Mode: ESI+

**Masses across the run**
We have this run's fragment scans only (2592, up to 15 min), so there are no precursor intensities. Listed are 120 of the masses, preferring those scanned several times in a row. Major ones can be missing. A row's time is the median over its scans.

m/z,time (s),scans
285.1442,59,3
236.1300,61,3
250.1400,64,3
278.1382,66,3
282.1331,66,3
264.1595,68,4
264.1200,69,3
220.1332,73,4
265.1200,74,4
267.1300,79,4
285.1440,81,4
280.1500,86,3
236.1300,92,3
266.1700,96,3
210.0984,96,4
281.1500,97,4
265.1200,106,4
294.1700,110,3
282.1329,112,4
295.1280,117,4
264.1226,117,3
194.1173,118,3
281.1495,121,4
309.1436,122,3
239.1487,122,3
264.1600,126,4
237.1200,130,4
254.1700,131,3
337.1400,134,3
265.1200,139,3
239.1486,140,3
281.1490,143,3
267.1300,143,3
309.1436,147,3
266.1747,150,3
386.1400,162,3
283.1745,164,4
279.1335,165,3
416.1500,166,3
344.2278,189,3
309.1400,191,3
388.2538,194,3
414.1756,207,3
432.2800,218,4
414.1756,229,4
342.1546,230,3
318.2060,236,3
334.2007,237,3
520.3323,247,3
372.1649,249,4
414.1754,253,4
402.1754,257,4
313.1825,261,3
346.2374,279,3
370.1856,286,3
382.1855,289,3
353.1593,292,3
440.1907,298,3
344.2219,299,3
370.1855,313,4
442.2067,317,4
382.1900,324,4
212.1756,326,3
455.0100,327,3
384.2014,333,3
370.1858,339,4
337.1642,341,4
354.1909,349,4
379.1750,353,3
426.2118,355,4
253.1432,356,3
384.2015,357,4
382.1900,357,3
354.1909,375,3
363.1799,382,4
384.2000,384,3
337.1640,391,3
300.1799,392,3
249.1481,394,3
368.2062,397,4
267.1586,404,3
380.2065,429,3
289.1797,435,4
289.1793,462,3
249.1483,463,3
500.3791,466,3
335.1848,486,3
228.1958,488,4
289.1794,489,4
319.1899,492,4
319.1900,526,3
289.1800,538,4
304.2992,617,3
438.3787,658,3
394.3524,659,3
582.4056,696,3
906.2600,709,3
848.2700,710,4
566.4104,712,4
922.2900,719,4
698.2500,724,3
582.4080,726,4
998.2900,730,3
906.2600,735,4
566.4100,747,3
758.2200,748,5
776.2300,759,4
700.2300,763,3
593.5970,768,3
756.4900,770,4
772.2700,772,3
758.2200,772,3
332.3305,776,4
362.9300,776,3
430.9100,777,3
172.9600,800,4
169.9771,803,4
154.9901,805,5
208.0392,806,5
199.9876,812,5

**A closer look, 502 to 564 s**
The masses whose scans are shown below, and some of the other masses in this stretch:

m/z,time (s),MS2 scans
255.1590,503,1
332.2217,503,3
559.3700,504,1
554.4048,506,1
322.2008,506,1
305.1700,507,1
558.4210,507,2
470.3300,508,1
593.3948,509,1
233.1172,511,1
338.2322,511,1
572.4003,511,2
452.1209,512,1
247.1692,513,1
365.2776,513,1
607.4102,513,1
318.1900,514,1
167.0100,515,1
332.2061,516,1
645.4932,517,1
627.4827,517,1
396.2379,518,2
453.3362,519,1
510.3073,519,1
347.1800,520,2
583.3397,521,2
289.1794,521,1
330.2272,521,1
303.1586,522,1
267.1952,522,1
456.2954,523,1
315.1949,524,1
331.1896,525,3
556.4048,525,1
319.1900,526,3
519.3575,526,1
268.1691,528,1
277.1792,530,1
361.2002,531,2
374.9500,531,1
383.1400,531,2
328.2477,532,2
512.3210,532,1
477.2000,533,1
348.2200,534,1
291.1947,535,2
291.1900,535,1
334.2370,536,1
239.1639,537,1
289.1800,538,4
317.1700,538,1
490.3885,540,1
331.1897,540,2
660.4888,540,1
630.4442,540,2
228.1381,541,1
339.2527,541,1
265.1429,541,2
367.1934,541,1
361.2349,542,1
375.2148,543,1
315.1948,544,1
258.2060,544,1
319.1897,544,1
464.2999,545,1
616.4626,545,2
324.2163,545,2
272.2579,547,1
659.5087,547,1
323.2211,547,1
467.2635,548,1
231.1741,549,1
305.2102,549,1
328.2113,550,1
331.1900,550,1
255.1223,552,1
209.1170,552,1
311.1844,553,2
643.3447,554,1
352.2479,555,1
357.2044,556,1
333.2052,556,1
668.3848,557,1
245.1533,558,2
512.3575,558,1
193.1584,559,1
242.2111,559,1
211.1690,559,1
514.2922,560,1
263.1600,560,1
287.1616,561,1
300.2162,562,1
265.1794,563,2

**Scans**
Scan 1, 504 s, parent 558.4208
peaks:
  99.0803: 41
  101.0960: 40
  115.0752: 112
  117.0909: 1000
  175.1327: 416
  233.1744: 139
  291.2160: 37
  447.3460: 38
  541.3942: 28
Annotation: [M+NH4]+ of C27H56O10; best candidate, uncertain: PPG (9), CC(O)COC(C)COC(C)COC(C)COC(C)COC(C)COC(C)COC(C)COC(C)CO.
Fragment ions:
233.1744 = C12H25O4+
175.1327 = C9H19O3+
117.0909 = C6H13O2+
115.0752 = C6H11O2+
99.0803 = C6H11O+
Ranked candidates for C27H56O10 [M+NH4]+:
67% PPG (9), CC(O)COC(C)COC(C)COC(C)COC(C)COC(C)COC(C)COC(C)COC(C)CO
33% something else

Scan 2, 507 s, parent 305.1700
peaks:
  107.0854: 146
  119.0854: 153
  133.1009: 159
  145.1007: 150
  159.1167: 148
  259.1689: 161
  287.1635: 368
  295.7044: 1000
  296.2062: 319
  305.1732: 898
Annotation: By mass alone: 159.1167 C12H15+, 119.0854 C9H11+, 107.0854 C8H11+.

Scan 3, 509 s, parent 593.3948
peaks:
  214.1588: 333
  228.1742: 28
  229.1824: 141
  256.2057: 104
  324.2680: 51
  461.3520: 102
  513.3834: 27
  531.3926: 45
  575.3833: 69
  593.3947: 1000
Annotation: Losses from the precursor: H2O to 575.3833, C5H8O4 to 461.3520. Candidate ion formulas, none certain: C36H53N2O5+ 0.88. Under C36H53N2O5+: assigned product ions: 575.3833 C36H51N2O4+, 531.3926 C35H51N2O2+, 513.3834 C35H49N2O+, 461.3520 C31H45N2O+, 324.2680 C23H34N+, 256.2057 C18H26N+, 228.1742 C16H22N+, 214.1588 C15H20N+.

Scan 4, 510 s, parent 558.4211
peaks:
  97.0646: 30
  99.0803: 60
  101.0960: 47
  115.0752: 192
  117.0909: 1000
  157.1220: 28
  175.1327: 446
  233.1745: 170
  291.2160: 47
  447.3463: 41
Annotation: [M+NH4]+ of C27H56O10; best candidate, uncertain: PPG (9), CC(O)COC(C)COC(C)COC(C)COC(C)COC(C)COC(C)COC(C)COC(C)CO.
Fragment ions:
291.2160 = C15H31O5+
233.1745 = C12H25O4+
175.1327 = C9H19O3+
117.0909 = C6H13O2+
115.0752 = C6H11O2+
101.0960 = C6H13O+
99.0803 = C6H11O+
Ranked candidates for C27H56O10 [M+NH4]+:
67% PPG (9), CC(O)COC(C)COC(C)COC(C)COC(C)COC(C)COC(C)COC(C)COC(C)CO
33% something else

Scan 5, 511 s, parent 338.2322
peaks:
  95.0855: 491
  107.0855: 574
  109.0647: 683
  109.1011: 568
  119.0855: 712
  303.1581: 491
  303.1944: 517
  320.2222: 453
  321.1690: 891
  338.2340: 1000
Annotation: Ion formula C19H32NO4+; adduct and structure open.
Fragment ions:
338.2340 = C19H32NO4+ precursor
320.2222 = C19H30NO3+ (H2O lost)
303.1944 = C19H27O3+ (H2O + NH3 lost)
119.0855 = C9H11+
109.1011 = C8H13+
109.0647 = C7H9O+
107.0855 = C8H11+
95.0855 = C7H11+

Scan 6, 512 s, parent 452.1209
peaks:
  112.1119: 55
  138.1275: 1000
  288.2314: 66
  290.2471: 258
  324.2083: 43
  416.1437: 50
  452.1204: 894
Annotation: By mass alone: 138.1275 C9H16N+, 112.1119 C7H14N+.

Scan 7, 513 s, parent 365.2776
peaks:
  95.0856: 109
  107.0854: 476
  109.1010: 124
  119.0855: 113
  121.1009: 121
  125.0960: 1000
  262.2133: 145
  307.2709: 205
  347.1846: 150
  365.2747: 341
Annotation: [M+Na]+ of C19H38N2O3; a weak lead is Lauramidopropyl betaine, CCCCCCCCCCCC(=O)NCCC[N+](C)(C)CC(=O)[O-] or something close to it. This scan alone may not settle the call.
Fragment ions:
365.2747 = C19H38N2NaO3+ precursor
307.2709 = C17H36N2NaO+ (C2H2O2 lost)
262.2133 = C15H29NNaO+
125.0960 = C8H13O+
121.1009 = C9H13+
119.0855 = C9H11+
109.1010 = C8H13+
107.0854 = C8H11+
95.0856 = C7H11+

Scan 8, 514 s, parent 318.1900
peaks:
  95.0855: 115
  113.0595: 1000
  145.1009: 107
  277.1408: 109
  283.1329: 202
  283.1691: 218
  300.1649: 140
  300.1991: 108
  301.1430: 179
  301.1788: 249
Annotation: C15H28NO6+; most likely C15H24O6 as [M+NH4]+. No structure assigned. This scan alone may not settle the call.
Fragment ions:
145.1009 = C11H13+
113.0595 = C6H9O2+
95.0855 = C7H11+

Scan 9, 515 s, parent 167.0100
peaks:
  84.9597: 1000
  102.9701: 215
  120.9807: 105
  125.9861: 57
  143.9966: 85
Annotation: Likely calcium adduct ion: CaC3H8N2O2Na+.

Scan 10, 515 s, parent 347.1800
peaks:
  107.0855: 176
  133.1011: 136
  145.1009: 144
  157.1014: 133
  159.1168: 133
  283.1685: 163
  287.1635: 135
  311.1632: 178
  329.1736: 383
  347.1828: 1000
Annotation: By mass alone: 159.1168 C12H15+, 157.1014 C12H13+, 145.1009 C11H13+, 133.1011 C10H13+, 107.0855 C8H11+.

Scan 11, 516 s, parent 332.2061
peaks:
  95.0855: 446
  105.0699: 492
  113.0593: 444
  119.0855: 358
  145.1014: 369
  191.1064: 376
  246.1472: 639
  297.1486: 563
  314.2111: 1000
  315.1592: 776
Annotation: Best ion formula, uncertain: C16H30NO6+. This spectrum alone may not be enough to confirm it.
Fragment ions:
145.1014 = C11H13+
119.0855 = C9H11+
113.0593 = C6H9O2+
105.0699 = C8H9+
95.0855 = C7H11+

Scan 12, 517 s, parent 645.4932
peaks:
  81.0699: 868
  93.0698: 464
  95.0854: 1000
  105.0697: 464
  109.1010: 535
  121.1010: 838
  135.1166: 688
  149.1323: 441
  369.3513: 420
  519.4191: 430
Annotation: Best ion formula, uncertain: C36H69O9+. Another ion of the same compound would help confirm this.
Fragment ions:
149.1323 = C11H17+
135.1166 = C10H15+
121.1010 = C9H13+
109.1010 = C8H13+
105.0697 = C8H9+
95.0854 = C7H11+
93.0698 = C7H9+
81.0699 = C6H9+

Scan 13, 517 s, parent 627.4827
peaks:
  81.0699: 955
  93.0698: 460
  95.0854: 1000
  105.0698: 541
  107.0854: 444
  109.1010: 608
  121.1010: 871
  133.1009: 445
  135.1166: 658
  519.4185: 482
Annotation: C36H67O8+; most likely C36H66O8 as [M+H]+. No structure assigned.
Fragment ions:
135.1166 = C10H15+
133.1009 = C10H13+
121.1010 = C9H13+
109.1010 = C8H13+
107.0854 = C8H11+
105.0698 = C8H9+
95.0854 = C7H11+
93.0698 = C7H9+
81.0699 = C6H9+

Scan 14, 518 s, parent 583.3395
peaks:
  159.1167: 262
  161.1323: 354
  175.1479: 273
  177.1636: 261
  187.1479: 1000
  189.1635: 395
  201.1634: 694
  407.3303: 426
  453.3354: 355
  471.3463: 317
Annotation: By mass alone: 161.1323 C12H17+, 159.1167 C12H15+. Candidate ion formulas, none certain: C31H52O8P+ 0.25.

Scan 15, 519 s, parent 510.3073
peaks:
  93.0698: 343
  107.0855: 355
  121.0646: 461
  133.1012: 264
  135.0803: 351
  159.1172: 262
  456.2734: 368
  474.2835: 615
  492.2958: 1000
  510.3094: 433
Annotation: C27H44NO8+; most likely C27H43NO8 as [M+H]+. No structure assigned.
Fragment ions:
510.3094 = C27H44NO8+ precursor
492.2958 = C27H42NO7+ (H2O lost)
474.2835 = C27H40NO6+ (2 H2O lost)
456.2734 = C27H38NO5+ (3 H2O lost)
159.1172 = C12H15+
135.0803 = C9H11O+
133.1012 = C10H13+
121.0646 = C8H9O+
107.0855 = C8H11+
93.0698 = C7H9+

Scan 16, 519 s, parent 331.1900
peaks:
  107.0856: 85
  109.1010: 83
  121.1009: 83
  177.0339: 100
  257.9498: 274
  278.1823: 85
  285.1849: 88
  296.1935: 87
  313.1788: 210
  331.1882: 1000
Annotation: Ion formula C20H27O4+; adduct and structure open.
Fragment ions:
331.1882 = C20H27O4+ precursor
313.1788 = C20H25O3+ (H2O lost)
285.1849 = C19H25O2+ (CH2O2 lost)
121.1009 = C9H13+
109.1010 = C8H13+
107.0856 = C8H11+

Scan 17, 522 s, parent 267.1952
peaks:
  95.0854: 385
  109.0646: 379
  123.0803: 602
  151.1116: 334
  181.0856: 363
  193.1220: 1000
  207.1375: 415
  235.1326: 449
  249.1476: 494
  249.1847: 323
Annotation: C16H27O3+; most likely C16H26O3 as [M+H]+. No structure assigned.
Fragment ions:
249.1847 = C16H25O2+ (H2O lost)
207.1375 = C13H19O2+ (C3H8O lost)
193.1220 = C12H17O2+ (C4H10O lost)
181.0856 = C10H13O3+ (C6H14 lost)
151.1116 = C10H15O+
123.0803 = C8H11O+
109.0646 = C7H9O+
95.0854 = C7H11+
Ranked candidates for C16H26O3 [M+H]+:
6% 5-Butyl-2-furanoctanoic acid, CCCCc1ccc(CCCCCCCC(=O)O)o1
6% 3,4-Dimethyl-5-propyl-2-furanheptanoic acid, CCCc1oc(CCCCCCC(=O)O)c(C)c1C
88% something else

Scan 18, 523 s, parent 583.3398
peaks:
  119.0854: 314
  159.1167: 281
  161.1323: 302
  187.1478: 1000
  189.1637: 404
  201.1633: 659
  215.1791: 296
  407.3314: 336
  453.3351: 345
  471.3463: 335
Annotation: By mass alone: 161.1323 C12H17+, 159.1167 C12H15+, 119.0854 C9H11+. Candidate ion formulas, none certain: C31H52O8P+ 0.23; C38H47O5+ 0.09.

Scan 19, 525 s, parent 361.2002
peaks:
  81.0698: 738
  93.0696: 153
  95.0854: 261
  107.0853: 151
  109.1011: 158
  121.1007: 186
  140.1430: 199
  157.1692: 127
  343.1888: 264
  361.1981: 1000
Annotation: Losses from the precursor: H2O to 343.1888. By mass alone: 157.1692 C9H21N2+, 140.1430 C9H18N+, 121.1007 C9H13+, 109.1011 C8H13+, 107.0853 C8H11+, 95.0854 C7H11+, 93.0696 C7H9+, 81.0698 C6H9+.

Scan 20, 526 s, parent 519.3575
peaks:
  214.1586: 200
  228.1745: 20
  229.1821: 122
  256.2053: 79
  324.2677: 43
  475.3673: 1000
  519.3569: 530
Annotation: C33H47N2O3+; most likely C33H46N2O3 as [M+H]+. No structure assigned.
Fragment ions:
519.3569 = C33H47N2O3+ precursor
475.3673 = C32H47N2O+ (CO2 lost)
324.2677 = C23H34N+
256.2053 = C18H26N+
229.1821 = C16H23N+•
214.1586 = C15H20N+

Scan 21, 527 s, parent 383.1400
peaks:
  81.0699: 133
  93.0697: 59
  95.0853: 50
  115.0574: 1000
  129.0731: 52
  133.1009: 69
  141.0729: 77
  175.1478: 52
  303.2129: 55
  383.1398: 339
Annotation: By mass alone: 133.1009 C10H13+, 93.0697 C7H9+, 81.0699 C6H9+.

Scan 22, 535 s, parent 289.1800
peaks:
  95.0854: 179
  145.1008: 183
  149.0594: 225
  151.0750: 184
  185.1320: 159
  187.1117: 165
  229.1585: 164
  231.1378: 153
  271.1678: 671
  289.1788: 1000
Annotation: Ion formula C18H25O3+; adduct and structure open.
Fragment ions:
289.1788 = C18H25O3+ precursor
231.1378 = C15H19O2+ (C3H6O lost)
229.1585 = C16H21O+ (C2H4O2 lost)
187.1117 = C13H15O+
185.1320 = C14H17+
151.0750 = C9H11O2+
149.0594 = C9H9O2+
145.1008 = C11H13+
95.0854 = C7H11+

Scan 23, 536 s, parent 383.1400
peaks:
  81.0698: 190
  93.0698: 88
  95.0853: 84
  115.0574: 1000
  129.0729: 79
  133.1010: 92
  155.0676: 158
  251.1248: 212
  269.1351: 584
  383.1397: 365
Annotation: By mass alone: 133.1010 C10H13+, 95.0853 C7H11+, 93.0698 C7H9+, 81.0698 C6H9+.

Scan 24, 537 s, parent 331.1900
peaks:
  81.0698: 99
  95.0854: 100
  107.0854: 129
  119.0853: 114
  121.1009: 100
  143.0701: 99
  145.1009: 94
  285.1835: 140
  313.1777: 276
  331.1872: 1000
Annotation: Losses from the precursor: CH2O2 to 285.1835. By mass alone: 145.1009 C11H13+, 143.0701 C7H11O3+, 121.1009 C9H13+, 119.0853 C9H11+, 107.0854 C8H11+, 95.0854 C7H11+, 81.0698 C6H9+.

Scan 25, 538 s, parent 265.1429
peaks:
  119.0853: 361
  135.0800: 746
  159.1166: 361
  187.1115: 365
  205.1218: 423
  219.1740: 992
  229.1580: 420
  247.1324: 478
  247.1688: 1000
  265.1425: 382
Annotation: Ion formula C15H21O4+; adduct and structure open.
Fragment ions:
265.1425 = C15H21O4+ precursor
247.1324 = C15H19O3+ (H2O lost)
205.1218 = C13H17O2+ (C2H4O2 lost)
187.1115 = C13H15O+ (C2H6O3 lost)
159.1166 = C12H15+
135.0800 = C9H11O+
119.0853 = C9H11+

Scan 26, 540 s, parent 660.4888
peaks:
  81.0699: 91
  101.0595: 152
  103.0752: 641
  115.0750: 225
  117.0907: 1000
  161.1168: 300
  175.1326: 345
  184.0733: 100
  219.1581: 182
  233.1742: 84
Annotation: C32H70NO12+; most likely C32H66O12 as [M+NH4]+. No structure assigned.
Fragment ions:
233.1742 = C12H25O4+
219.1581 = C11H23O4+
175.1326 = C9H19O3+
161.1168 = C8H17O3+
117.0907 = C6H13O2+
115.0750 = C6H11O2+
103.0752 = C5H11O2+
101.0595 = C5H9O2+
81.0699 = C6H9+
Ranked candidates for C32H66O12 [M+NH4]+:
8% CC(O)COC(C)COC(C)COC(C)COC(C)COC(C)COC(C)COC(C)COC(C)COC(C)COCCO (in silico)
6% CC(CO)OCC(C)OCC(C)OCC(C)OCC(C)OCC(C)OCC(C)OCC(C)OCC(C)OCC(C)OCCO (in silico)
4% CCOCC(O)COC(C)COC(C)COC(C)COC(C)COC(C)COC(C)COC(C)COC(C)COC(C)CO
82% something else

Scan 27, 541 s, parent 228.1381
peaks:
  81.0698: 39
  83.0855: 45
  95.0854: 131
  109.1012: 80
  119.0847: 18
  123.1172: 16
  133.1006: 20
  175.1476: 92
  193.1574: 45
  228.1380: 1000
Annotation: Ion formula C15H18NO+; adduct and structure open.
Fragment ions:
228.1380 = C15H18NO+ precursor
133.1006 = C10H13+ (C5H5NO lost)
123.1172 = C9H15+
119.0847 = C9H11+
109.1012 = C8H13+
95.0854 = C7H11+
83.0855 = C6H11+
81.0698 = C6H9+

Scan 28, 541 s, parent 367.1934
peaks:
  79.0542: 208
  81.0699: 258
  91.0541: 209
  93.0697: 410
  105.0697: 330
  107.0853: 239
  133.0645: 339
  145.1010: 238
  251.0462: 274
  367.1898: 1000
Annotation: Candidate ion formulas, none certain: C20H31O4S+ 0.73. Under C20H31O4S+: peaks explained: 145.1010 C11H13+, 133.0645 C9H9O+, 107.0853 C8H11+, 105.0697 C8H9+, 93.0697 C7H9+, 91.0541 C7H7+, 81.0699 C6H9+, 79.0542 C6H7+.

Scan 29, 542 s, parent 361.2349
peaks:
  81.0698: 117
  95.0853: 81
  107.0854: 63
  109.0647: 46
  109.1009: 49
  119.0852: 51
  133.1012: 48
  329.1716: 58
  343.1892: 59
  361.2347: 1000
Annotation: Best ion formula, uncertain: C20H34NaO4+.
Fragment ions:
361.2347 = C20H34NaO4+ precursor
133.1012 = C10H13+
119.0852 = C9H11+
109.1009 = C8H13+
109.0647 = C7H9O+
107.0854 = C8H11+
95.0853 = C7H11+
81.0698 = C6H9+

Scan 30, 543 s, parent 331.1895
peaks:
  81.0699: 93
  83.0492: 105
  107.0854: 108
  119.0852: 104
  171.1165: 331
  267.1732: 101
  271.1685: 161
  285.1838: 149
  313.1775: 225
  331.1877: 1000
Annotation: Losses from the precursor: CH2O2 to 285.1838, C2H4O2 to 271.1685, CH2O2 + H2O to 267.1732. By mass alone: 171.1165 C13H15+, 119.0852 C9H11+, 107.0854 C8H11+, 83.0492 C5H7O+, 81.0699 C6H9+.

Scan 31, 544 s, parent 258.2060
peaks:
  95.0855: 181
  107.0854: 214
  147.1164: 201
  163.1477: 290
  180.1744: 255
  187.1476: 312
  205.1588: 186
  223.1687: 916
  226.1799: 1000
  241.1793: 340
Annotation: Ion formula C14H28NO3+; adduct and structure open.
Fragment ions:
241.1793 = C14H25O3+ (NH3 lost)
226.1799 = C13H24NO2+ (CH4O lost)
223.1687 = C14H23O2+ (H2O + NH3 lost)
205.1588 = C14H21O+ (2 H2O + NH3 lost)
187.1476 = C14H19+
180.1744 = C12H22N+ (C2H6O3 lost)
163.1477 = C12H19+
147.1164 = C11H15+
107.0854 = C8H11+
95.0855 = C7H11+

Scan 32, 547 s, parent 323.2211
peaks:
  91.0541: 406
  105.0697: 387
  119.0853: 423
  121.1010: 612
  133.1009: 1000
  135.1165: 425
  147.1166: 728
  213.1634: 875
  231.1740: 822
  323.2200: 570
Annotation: Level 3: related to the [M+H]+ ion of Dihydrotestosterone, CC12CCC3C(CCC4CC(=O)CCC43C)C1CCC2O, with +O2 (+31.9898 Da). So [M+H]+ of C19H30O4. The scaffold is a hypothesis.
Fragment ions:
323.2200 = C19H31O4+ precursor
213.1634 = C16H21+
147.1166 = C11H15+
135.1165 = C10H15+
133.1009 = C10H13+
121.1010 = C9H13+
119.0853 = C9H11+
105.0697 = C8H9+
91.0541 = C7H7+

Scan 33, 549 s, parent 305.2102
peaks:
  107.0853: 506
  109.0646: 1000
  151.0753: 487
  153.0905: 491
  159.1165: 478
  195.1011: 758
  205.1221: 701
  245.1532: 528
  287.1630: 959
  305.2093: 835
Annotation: Appears at about the same time as scan 32, and the two masses fit one molecule, C19H30O4, as [M+H]+ there and [M+H-H2O]+ here. The ion is then C19H29O3+.
Fragment ions:
305.2093 = C19H29O3+ precursor
245.1532 = C16H21O2+ (C3H8O lost)
205.1221 = C13H17O2+
195.1011 = C11H15O3+
159.1165 = C12H15+
153.0905 = C9H13O2+
151.0753 = C9H11O2+
109.0646 = C7H9O+
107.0853 = C8H11+

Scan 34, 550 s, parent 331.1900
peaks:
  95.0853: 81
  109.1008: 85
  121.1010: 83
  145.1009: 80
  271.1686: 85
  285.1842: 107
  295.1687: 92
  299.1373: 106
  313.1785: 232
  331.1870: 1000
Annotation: Losses from the precursor: H2O to 313.1785, 2 H2O to 295.1687, CH2O2 to 285.1842, C2H4O2 to 271.1686. By mass alone: 145.1009 C11H13+, 121.1010 C9H13+, 109.1008 C8H13+, 95.0853 C7H11+.

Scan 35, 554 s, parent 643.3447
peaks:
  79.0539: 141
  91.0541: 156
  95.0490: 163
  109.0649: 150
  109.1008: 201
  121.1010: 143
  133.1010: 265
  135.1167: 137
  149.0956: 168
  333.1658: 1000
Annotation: Best ion formula, uncertain: C34H52NaO10+. This scan alone may not settle the call.
Fragment ions:
333.1658 = C17H26NaO5+
149.0956 = C10H13O+
135.1167 = C10H15+
133.1010 = C10H13+
121.1010 = C9H13+
109.1008 = C8H13+
109.0649 = C7H9O+
95.0490 = C6H7O+
91.0541 = C7H7+
79.0539 = C6H7+

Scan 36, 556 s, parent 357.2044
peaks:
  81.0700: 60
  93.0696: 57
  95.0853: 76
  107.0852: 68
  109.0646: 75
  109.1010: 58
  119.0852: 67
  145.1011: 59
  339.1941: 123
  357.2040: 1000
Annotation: Precursor ion composition C22H29O4+; no structure assigned.
Fragment ions:
357.2040 = C22H29O4+ precursor
339.1941 = C22H27O3+ (H2O lost)
145.1011 = C11H13+
119.0852 = C9H11+
109.1010 = C8H13+
109.0646 = C7H9O+
107.0852 = C8H11+
95.0853 = C7H11+
93.0696 = C7H9+
81.0700 = C6H9+

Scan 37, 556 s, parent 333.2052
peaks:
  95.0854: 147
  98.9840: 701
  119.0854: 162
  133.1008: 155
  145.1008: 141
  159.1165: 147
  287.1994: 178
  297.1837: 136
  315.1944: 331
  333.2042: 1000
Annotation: Ion formula C20H29O4+; adduct and structure open.
Fragment ions:
333.2042 = C20H29O4+ precursor
315.1944 = C20H27O3+ (H2O lost)
297.1837 = C20H25O2+ (2 H2O lost)
287.1994 = C19H27O2+ (CH2O2 lost)
159.1165 = C12H15+
145.1008 = C11H13+
133.1008 = C10H13+
119.0854 = C9H11+
95.0854 = C7H11+

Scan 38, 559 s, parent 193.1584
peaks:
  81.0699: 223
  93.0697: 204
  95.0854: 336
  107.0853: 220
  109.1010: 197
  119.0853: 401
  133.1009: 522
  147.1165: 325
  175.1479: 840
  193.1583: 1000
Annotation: Ion formula C13H21O+; adduct and structure open. May be an in-source fragment.
Fragment ions:
193.1583 = C13H21O+ precursor
175.1479 = C13H19+ (H2O lost)
147.1165 = C11H15+ (C2H6O lost)
133.1009 = C10H13+ (C3H8O lost)
119.0853 = C9H11+ (C4H10O lost)
109.1010 = C8H13+ (C5H8O lost)
107.0853 = C8H11+ (C5H10O lost)
95.0854 = C7H11+ (C6H10O lost)
93.0697 = C7H9+
81.0699 = C6H9+

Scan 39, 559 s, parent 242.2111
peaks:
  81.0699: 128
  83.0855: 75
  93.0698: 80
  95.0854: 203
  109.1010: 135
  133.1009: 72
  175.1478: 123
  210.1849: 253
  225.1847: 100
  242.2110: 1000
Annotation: Ion formula C14H28NO2+; adduct and structure open.
Fragment ions:
242.2110 = C14H28NO2+ precursor
225.1847 = C14H25O2+ (NH3 lost)
210.1849 = C13H24NO+ (CH4O lost)
175.1478 = C13H19+
133.1009 = C10H13+
109.1010 = C8H13+
95.0854 = C7H11+
93.0698 = C7H9+
83.0855 = C6H11+
81.0699 = C6H9+

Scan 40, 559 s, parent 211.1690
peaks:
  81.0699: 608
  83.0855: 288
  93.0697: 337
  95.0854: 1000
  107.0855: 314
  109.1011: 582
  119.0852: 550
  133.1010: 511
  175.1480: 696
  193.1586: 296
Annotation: Ion formula C13H23O2+; adduct and structure open.
Fragment ions:
193.1586 = C13H21O+ (H2O lost)
175.1480 = C13H19+ (2 H2O lost)
133.1010 = C10H13+
109.1011 = C8H13+
107.0855 = C8H11+
95.0854 = C7H11+
93.0697 = C7H9+
83.0855 = C6H11+
81.0699 = C6H9+

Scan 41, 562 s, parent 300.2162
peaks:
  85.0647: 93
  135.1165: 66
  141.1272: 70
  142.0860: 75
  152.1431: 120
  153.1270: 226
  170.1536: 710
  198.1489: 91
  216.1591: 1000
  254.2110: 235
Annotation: C16H30NO4+; most likely C16H29NO4 as [M+H]+. No structure assigned. Class: Carboxylic acids and derivatives.
Fragment ions:
254.2110 = C15H28NO2+ (CH2O2 lost)
216.1591 = C11H22NO3+ (C5H8O lost)
198.1489 = C11H20NO2+
170.1536 = C10H20NO+
153.1270 = C10H17O+
152.1431 = C10H18N+
142.0860 = C7H12NO2+
141.1272 = C9H17O+
135.1165 = C10H15+
85.0647 = C5H9O+

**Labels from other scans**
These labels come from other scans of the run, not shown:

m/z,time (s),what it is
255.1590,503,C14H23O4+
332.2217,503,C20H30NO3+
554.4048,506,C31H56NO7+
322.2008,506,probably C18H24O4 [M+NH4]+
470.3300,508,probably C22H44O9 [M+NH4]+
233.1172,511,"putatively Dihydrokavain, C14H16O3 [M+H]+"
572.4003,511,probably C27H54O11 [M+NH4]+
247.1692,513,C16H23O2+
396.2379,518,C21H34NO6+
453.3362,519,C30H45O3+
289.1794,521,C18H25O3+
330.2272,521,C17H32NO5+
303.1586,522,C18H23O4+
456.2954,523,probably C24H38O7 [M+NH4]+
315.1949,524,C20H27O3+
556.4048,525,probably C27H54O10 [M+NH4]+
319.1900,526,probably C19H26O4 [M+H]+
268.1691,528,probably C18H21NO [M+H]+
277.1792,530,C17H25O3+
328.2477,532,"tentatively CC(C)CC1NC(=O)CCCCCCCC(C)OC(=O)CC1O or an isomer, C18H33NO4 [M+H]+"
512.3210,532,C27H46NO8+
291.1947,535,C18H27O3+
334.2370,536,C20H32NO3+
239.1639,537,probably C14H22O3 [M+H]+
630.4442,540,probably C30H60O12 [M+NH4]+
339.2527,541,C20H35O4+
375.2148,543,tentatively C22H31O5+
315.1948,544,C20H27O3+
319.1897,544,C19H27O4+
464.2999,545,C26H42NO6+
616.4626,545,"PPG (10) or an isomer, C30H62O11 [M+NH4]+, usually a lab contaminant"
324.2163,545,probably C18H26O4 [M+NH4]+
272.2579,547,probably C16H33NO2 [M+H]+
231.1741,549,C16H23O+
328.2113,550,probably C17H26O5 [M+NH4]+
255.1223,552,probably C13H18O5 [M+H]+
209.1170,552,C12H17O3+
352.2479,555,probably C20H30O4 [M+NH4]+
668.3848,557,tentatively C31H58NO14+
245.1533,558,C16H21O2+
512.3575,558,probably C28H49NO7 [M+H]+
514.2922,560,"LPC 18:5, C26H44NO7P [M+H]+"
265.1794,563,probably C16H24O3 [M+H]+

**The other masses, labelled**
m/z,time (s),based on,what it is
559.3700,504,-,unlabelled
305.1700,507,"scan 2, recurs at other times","unlabelled (perhaps background, or a peak's tail)"
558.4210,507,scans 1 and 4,"tentatively PPG (9), C27H56O10 [M+NH4]+, usually a lab contaminant"
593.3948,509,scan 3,unlabelled
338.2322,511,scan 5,C19H32NO4+
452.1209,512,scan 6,unlabelled
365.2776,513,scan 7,"tentatively Lauramidopropyl betaine or an isomer, C19H38N2O3 [M+Na]+, usually a lab contaminant"
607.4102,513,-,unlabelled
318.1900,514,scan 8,probably C15H24O6 [M+NH4]+
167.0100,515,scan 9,probably a calcium adduct ion
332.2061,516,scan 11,tentatively C16H30NO6+
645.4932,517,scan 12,tentatively C36H69O9+
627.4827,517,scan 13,probably C36H66O8 [M+H]+
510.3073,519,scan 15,probably C27H43NO8 [M+H]+
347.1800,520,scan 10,unlabelled
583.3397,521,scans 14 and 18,unlabelled
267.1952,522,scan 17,probably C16H26O3 [M+H]+
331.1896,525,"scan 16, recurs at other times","C20H27O4+ (perhaps background, or a peak's tail)"
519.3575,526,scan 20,probably C33H46N2O3 [M+H]+
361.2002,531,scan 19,unlabelled
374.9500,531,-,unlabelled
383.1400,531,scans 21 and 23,unlabelled
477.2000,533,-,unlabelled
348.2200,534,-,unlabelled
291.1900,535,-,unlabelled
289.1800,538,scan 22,C18H25O3+
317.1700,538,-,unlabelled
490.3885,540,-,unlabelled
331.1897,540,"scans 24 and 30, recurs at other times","unlabelled (perhaps background, or a peak's tail)"
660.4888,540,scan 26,probably C32H66O12 [M+NH4]+
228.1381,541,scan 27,C15H18NO+
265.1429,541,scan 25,C15H21O4+
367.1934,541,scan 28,unlabelled
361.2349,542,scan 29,tentatively C20H34NaO4+
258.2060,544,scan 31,C14H28NO3+
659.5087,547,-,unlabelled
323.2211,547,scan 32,probably C19H30O4 [M+H]+
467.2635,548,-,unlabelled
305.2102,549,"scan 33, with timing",probably [M+H-H2O]+ of the molecule that gives 323.2211 (C19H30O4)
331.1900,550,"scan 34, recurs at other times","unlabelled (perhaps background, or a peak's tail)"
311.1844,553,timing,probably [M+H]+ of the molecule that gives 328.2113 (C17H26O5)
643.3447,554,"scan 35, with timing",probably [2M+Na]+ of the molecule that gives 328.2113 (C17H26O5)
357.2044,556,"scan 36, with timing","C22H29O4+, though it may just be [M+Na]+ of the molecule that gives 352.2479 (C20H30O4)"
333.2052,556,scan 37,C20H29O4+
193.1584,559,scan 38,C13H21O+
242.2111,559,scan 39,C14H28NO2+
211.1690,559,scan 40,C13H23O2+
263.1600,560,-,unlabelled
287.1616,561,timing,probably [M+Na]+ of the molecule that gives 265.1794 (C16H24O3)
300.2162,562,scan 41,probably C16H29NO4 [M+H]+

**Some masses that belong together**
- At 547 s, 2 masses probably come from one molecule, C19H30O4: 323.2211 [M+H]+ and 305.2102 [M+H-H2O]+.
- At 550 s, 3 masses probably come from one molecule, C17H26O5: 328.2113 [M+NH4]+, 311.1844 [M+H]+ and 643.3447 [2M+Na]+.
- At 563 s, 2 masses probably come from one molecule, C16H24O3: 265.1794 [M+H]+ and 287.1616 [M+Na]+.